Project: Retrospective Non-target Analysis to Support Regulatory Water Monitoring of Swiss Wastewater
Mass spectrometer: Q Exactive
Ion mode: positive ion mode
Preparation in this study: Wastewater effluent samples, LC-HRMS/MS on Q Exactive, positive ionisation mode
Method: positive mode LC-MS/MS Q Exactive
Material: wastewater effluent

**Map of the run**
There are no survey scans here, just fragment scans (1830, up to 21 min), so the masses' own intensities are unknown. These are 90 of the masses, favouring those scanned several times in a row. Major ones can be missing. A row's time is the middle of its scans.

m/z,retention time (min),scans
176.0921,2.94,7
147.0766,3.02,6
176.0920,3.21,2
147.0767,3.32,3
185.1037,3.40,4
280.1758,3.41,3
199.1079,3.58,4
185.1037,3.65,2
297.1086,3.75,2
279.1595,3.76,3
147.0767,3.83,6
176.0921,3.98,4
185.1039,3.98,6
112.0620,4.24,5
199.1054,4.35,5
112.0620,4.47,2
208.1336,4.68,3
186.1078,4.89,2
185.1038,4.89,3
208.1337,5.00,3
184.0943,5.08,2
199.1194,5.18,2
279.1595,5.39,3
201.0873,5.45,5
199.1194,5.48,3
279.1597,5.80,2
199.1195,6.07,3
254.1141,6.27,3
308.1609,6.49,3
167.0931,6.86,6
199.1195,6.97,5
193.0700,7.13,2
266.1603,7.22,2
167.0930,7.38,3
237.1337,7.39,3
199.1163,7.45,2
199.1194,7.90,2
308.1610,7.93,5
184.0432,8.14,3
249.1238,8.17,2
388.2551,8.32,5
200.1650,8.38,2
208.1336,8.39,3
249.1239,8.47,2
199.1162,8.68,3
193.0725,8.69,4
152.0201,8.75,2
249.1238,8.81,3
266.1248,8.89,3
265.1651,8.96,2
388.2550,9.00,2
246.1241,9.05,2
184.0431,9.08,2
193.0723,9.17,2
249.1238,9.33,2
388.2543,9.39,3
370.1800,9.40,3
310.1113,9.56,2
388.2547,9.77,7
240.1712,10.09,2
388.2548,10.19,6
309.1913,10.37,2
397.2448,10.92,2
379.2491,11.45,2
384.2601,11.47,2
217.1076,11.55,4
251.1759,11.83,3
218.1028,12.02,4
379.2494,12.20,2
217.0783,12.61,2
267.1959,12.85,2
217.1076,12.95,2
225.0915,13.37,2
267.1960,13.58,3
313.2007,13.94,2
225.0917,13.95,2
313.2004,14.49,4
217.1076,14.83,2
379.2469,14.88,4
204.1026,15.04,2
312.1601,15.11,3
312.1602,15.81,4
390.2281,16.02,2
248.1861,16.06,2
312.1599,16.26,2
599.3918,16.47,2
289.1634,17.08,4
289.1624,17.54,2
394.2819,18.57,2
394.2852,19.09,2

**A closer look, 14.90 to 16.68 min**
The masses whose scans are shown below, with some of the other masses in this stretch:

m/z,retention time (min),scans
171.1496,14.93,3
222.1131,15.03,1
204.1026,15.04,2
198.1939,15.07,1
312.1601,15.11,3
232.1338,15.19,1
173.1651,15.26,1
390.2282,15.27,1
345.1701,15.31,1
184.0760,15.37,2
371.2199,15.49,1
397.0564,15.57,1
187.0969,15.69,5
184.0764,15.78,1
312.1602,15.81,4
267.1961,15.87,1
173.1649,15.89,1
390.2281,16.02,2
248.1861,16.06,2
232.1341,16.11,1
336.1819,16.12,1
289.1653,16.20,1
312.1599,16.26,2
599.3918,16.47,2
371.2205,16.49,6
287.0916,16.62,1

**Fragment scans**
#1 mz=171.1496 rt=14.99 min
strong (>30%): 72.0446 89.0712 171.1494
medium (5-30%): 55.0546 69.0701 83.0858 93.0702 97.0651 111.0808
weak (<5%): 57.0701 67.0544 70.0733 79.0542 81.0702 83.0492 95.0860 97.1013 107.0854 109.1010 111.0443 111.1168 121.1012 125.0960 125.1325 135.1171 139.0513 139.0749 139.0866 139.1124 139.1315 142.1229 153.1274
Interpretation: [M+H]+ of C9H18N2O; best candidate, uncertain: 3-Cyclohexyl-1,1-dimethylurea, CN(C)C(=O)NC1CCCCC1. Estimated probability 0.60.
Annotated peaks:
  55.0546 = C4H7+
  69.0701 = C5H9+
  72.0446 = C3H6NO+ (loss of C6H13N)
  81.0702 = C6H9+ (loss of C3H10N2O)
  83.0858 = C6H11+ (loss of C3H8N2O)
  89.0712 = C3H9N2O+ (loss of C6H10)
  93.0702 = C7H9+
  95.0860 = C7H11+ (loss of C2H8N2O)
  97.0651 = C6H9O+ (loss of C3H10N2)
  97.1013 = C7H13+ (loss of C2H6N2O)
  111.0808 = C7H11O+ (loss of C2H8N2)
  171.1494 = precursor
Structure candidates for C9H18N2O [M+H]+, most likely first:
  3-Cyclohexyl-1,1-dimethylurea, CN(C)C(=O)NC1CCCCC1, p=0.60
  not listed, p=0.40

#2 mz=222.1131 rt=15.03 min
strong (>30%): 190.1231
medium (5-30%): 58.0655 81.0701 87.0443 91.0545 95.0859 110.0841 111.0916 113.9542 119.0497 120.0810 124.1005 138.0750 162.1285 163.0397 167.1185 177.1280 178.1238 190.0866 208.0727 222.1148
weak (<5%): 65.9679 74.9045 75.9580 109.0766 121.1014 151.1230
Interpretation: Best ion formula, uncertain: C12H16NO3+.

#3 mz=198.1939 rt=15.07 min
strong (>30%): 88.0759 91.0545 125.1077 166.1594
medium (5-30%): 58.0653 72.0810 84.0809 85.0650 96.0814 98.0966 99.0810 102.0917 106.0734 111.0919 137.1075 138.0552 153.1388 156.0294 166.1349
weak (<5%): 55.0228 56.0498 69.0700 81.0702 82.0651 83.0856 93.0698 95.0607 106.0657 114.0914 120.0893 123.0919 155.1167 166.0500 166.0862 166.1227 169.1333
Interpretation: Unknown.

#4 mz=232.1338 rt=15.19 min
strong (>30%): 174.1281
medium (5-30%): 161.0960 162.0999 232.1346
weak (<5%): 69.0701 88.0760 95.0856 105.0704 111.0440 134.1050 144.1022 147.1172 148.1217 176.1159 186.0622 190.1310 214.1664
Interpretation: Formula candidates: C14H18NO2+ 0.47. Small ions: 174.1281 C12H16N+.

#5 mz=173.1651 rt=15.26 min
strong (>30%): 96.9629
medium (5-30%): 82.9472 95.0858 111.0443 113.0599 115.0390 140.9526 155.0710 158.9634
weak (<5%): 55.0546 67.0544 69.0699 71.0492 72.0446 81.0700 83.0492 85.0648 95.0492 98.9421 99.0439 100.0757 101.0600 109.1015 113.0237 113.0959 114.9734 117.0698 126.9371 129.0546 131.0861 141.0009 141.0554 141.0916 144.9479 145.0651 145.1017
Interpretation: C9H21N2O+; most likely C9H20N2O as [M+H]+. No structure assigned.

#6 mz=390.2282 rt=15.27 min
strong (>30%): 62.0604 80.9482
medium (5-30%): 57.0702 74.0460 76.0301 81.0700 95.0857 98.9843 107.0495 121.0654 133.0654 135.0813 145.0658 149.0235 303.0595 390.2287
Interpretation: Best ion formula, uncertain: C22H32NO5+. A better scan would help confirm this. Estimated probability 0.74.
Annotated peaks:
  57.0702 = C4H9+
  62.0604 = C2H8NO+
  81.0700 = C6H9+
  95.0857 = C7H11+
  107.0495 = C7H7O+
  121.0654 = C8H9O+
  133.0654 = C9H9O+
  135.0813 = C9H11O+
  145.0658 = C10H9O+
  149.0235 = C8H5O3+
  390.2287 = precursor

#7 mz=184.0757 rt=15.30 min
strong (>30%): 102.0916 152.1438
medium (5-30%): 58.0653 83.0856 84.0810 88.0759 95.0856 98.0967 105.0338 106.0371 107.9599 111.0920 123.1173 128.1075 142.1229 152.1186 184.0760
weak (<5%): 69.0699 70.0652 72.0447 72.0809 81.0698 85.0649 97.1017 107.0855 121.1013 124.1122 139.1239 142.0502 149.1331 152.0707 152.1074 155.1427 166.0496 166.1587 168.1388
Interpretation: Small ions: 111.0920 C6H11N2+, 102.0916 C5H12NO+, 88.0759 C4H10NO+, 58.0653 C3H8N+.

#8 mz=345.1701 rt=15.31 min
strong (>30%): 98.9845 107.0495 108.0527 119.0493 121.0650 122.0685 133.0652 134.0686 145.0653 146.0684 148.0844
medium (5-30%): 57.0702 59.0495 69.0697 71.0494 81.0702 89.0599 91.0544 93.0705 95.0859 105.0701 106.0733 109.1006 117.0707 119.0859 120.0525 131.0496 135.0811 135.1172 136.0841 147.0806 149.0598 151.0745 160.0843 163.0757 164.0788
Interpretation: C20H25O5+; most likely C20H24O5 as [M+H]+. No structure assigned. Estimated probability 0.97.
Annotated peaks:
  57.0702 = C4H9+
  59.0495 = C3H7O+
  69.0697 = C5H9+
  71.0494 = C4H7O+
  81.0702 = C6H9+
  91.0544 = C7H7+
  93.0705 = C7H9+
  95.0859 = C7H11+
  105.0701 = C8H9+
  107.0495 = C7H7O+
  109.1006 = C8H13+
  117.0707 = C9H9+
  119.0493 = C8H7O+
  119.0859 = C9H11+
  121.0650 = C8H9O+
  131.0496 = C9H7O+
  133.0652 = C9H9O+
  135.0811 = C9H11O+
  135.1172 = C10H15+
  145.0653 = C10H9O+
  147.0806 = C10H11O+
  149.0598 = C9H9O2+
  163.0757 = C10H11O2+

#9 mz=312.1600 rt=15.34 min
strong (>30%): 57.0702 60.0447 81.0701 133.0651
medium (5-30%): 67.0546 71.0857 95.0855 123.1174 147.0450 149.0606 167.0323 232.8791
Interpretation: The ion is C19H22NO3+. A better scan would help confirm this. Estimated probability 0.94.
Annotated peaks:
  57.0702 = C4H9+
  60.0447 = C2H6NO+
  67.0546 = C5H7+
  71.0857 = C5H11+
  81.0701 = C6H9+
  95.0855 = C7H11+
  123.1174 = C9H15+
  133.0651 = C9H9O+
  147.0450 = C9H7O2+
  149.0606 = C9H9O2+

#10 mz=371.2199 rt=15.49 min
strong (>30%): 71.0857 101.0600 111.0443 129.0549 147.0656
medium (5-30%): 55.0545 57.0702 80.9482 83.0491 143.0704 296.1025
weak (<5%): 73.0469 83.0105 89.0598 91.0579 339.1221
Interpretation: Formula candidates: C16H36O7P+ 0.44. Small ions: 147.0656 C6H11O4+, 143.0704 C7H11O3+, 129.0549 C6H9O3+, 111.0443 C6H7O2+, 101.0600 C5H9O2+, 83.0491 C5H7O+, 71.0857 C5H11+, 57.0702 C4H9+, 55.0545 C4H7+.

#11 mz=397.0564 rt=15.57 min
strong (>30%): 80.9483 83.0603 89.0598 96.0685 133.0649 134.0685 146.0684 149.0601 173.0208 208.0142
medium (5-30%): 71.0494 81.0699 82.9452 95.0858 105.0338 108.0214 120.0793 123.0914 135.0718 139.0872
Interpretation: [M+H]+ of C16H11ClF6N2O, probably Fluopyram, O=C(NCCc1ncc(C(F)(F)F)cc1Cl)c1ccccc1C(F)(F)F. Estimated probability 0.70. Likely class: Benzene and substituted derivatives.
Annotated peaks:
  71.0494 = C4H7O+
  81.0699 = C6H9+
  83.0603 = C4H7N2+
  95.0858 = C7H11+
  105.0338 = C7H5O+ benzoyl
  108.0214 = C3H7ClNO+
  123.0914 = C7H11N2+
  133.0649 = C9H9O+
  139.0872 = C7H11N2O+
  208.0142 = C8H6ClF3N+
Structure candidates for C16H11ClF6N2O [M+H]+, most likely first:
  Fluopyram, O=C(NCCc1ncc(C(F)(F)F)cc1Cl)c1ccccc1C(F)(F)F, p=0.70
  not listed, p=0.30

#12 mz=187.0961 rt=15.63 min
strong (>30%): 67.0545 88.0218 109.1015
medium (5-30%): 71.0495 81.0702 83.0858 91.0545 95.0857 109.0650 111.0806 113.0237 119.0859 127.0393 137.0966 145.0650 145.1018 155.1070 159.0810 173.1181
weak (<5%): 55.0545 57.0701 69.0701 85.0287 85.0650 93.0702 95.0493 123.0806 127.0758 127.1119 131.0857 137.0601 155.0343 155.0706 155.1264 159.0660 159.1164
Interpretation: Small ions: 155.1070 C9H15O2+, 137.0966 C9H13O+, 127.0393 C6H7O3+, 119.0859 C9H11+, 113.0237 C5H5O3+, 111.0806 C7H11O+, 109.1015 C8H13+, 109.0650 C7H9O+, 95.0857 C7H11+, 83.0858 C6H11+, 81.0702 C6H9+, 71.0495 C4H7O+, 67.0545 C5H7+.

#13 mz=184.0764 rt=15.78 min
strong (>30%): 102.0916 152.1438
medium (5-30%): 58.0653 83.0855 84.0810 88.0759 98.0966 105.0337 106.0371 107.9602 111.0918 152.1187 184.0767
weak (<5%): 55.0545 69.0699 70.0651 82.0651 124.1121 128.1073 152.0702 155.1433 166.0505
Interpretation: Small ions: 111.0918 C6H11N2+, 88.0759 C4H10NO+, 58.0653 C3H8N+.

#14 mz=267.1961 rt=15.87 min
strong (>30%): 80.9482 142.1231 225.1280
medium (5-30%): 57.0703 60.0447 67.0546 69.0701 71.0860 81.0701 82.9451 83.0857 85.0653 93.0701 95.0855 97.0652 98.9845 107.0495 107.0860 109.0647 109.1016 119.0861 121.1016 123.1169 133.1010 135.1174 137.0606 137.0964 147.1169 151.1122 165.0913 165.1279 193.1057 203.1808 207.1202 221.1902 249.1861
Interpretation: C16H27O3+; most likely C16H26O3 as [M+H]+. No structure assigned. A better scan would help confirm this. Estimated probability 0.85.
Annotated peaks:
  57.0703 = C4H9+
  67.0546 = C5H7+
  69.0701 = C5H9+
  71.0860 = C5H11+
  81.0701 = C6H9+
  83.0857 = C6H11+
  85.0653 = C5H9O+
  93.0701 = C7H9+
  95.0855 = C7H11+
  97.0652 = C6H9O+
  107.0495 = C7H7O+
  107.0860 = C8H11+
  109.0647 = C7H9O+
  109.1016 = C8H13+
  119.0861 = C9H11+
  121.1016 = C9H13+
  123.1169 = C9H15+
  133.1010 = C10H13+
  135.1174 = C10H15+
  137.0606 = C8H9O2+
  137.0964 = C9H13O+
  147.1169 = C11H15+
  151.1122 = C10H15O+
  165.0913 = C10H13O2+
  165.1279 = C11H17O+
  203.1808 = C15H23+ (loss of CH2O2 + H2O)
  221.1902 = C15H25O+ (loss of CH2O2)
  249.1861 = C16H25O2+ (loss of H2O)

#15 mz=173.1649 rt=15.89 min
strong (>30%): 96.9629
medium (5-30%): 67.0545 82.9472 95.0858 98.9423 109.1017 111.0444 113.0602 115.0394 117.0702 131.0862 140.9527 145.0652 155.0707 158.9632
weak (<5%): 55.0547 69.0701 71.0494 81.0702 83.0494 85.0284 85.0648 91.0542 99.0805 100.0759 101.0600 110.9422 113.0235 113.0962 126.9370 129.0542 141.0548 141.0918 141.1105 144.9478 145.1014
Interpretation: C9H21N2O+; most likely C9H20N2O as [M+H]+. No structure assigned.

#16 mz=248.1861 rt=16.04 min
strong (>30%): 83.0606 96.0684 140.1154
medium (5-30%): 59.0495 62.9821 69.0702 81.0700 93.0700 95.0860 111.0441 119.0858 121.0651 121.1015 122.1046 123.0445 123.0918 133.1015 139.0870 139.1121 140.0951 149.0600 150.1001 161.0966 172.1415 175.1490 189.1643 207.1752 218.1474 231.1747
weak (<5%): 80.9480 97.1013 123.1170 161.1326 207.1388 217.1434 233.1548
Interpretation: Small ions: 123.0918 C7H11N2+, 83.0606 C4H7N2+, 69.0702 C5H9+, 59.0495 C3H7O+.

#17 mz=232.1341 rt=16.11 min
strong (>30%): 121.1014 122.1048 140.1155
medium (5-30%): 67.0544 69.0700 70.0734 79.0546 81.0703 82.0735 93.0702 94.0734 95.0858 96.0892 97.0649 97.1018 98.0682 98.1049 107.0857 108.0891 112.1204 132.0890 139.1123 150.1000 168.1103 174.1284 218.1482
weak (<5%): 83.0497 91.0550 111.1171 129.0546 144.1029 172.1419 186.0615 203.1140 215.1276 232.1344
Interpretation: Small ions: 174.1284 C12H16N+, 139.1123 C9H15O+, 121.1014 C9H13+, 107.0857 C8H11+, 97.1018 C7H13+, 97.0649 C6H9O+, 95.0858 C7H11+, 93.0702 C7H9+, 81.0703 C6H9+, 79.0546 C6H7+, 69.0700 C5H9+, 67.0544 C5H7+.

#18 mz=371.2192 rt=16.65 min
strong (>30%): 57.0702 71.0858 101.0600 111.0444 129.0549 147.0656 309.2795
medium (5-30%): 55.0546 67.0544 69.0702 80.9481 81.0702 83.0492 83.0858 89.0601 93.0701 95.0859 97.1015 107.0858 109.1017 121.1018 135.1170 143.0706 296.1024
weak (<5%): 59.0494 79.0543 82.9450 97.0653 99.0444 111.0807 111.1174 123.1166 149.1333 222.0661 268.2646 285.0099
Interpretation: Formula candidates: C18H31N2O6+ 0.18. Small ions: 147.0656 C6H11O4+, 143.0706 C7H11O3+, 135.1170 C10H15+, 129.0549 C6H9O3+, 121.1018 C9H13+, 111.0444 C6H7O2+, 109.1017 C8H13+, 107.0858 C8H11+, 101.0600 C5H9O2+, 97.1015 C7H13+, 95.0859 C7H11+, 93.0701 C7H9+, 89.0601 C4H9O2+, 83.0858 C6H11+, 83.0492 C5H7O+, 81.0702 C6H9+, 71.0858 C5H11+, 69.0702 C5H9+, 67.0544 C5H7+, 57.0702 C4H9+, 55.0546 C4H7+.

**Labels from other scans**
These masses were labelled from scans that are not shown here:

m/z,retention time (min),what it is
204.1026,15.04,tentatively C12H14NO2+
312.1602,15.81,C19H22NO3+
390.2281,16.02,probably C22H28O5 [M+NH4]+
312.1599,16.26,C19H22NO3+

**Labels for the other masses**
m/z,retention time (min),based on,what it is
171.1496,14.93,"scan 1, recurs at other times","tentatively 3-Cyclohexyl-1,1-dimethylurea, C9H18N2O [M+H]+ (perhaps background, or a peak's tail)"
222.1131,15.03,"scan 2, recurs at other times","tentatively C12H16NO3+ (perhaps background, or a peak's tail)"
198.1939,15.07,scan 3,unlabelled
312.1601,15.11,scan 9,probably C19H22NO3+
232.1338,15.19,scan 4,unlabelled
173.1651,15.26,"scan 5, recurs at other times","probably C9H20N2O [M+H]+ (perhaps background, or a peak's tail)"
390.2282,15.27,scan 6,tentatively C22H32NO5+
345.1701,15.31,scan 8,probably C20H24O5 [M+H]+
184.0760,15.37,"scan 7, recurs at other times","unlabelled (perhaps background, or a peak's tail)"
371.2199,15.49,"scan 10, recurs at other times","unlabelled (perhaps background, or a peak's tail)"
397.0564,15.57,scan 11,"likely Fluopyram, C16H11ClF6N2O [M+H]+"
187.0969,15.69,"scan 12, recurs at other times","unlabelled (perhaps background, or a peak's tail)"
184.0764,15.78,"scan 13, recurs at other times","unlabelled (perhaps background, or a peak's tail)"
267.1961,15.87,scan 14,probably C16H26O3 [M+H]+
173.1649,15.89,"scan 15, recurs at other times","probably C9H20N2O [M+H]+ (perhaps background, or a peak's tail)"
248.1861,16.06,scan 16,unlabelled
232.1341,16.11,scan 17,unlabelled
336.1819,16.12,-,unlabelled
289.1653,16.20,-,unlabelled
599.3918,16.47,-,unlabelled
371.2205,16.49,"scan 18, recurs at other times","unlabelled (perhaps background, or a peak's tail)"
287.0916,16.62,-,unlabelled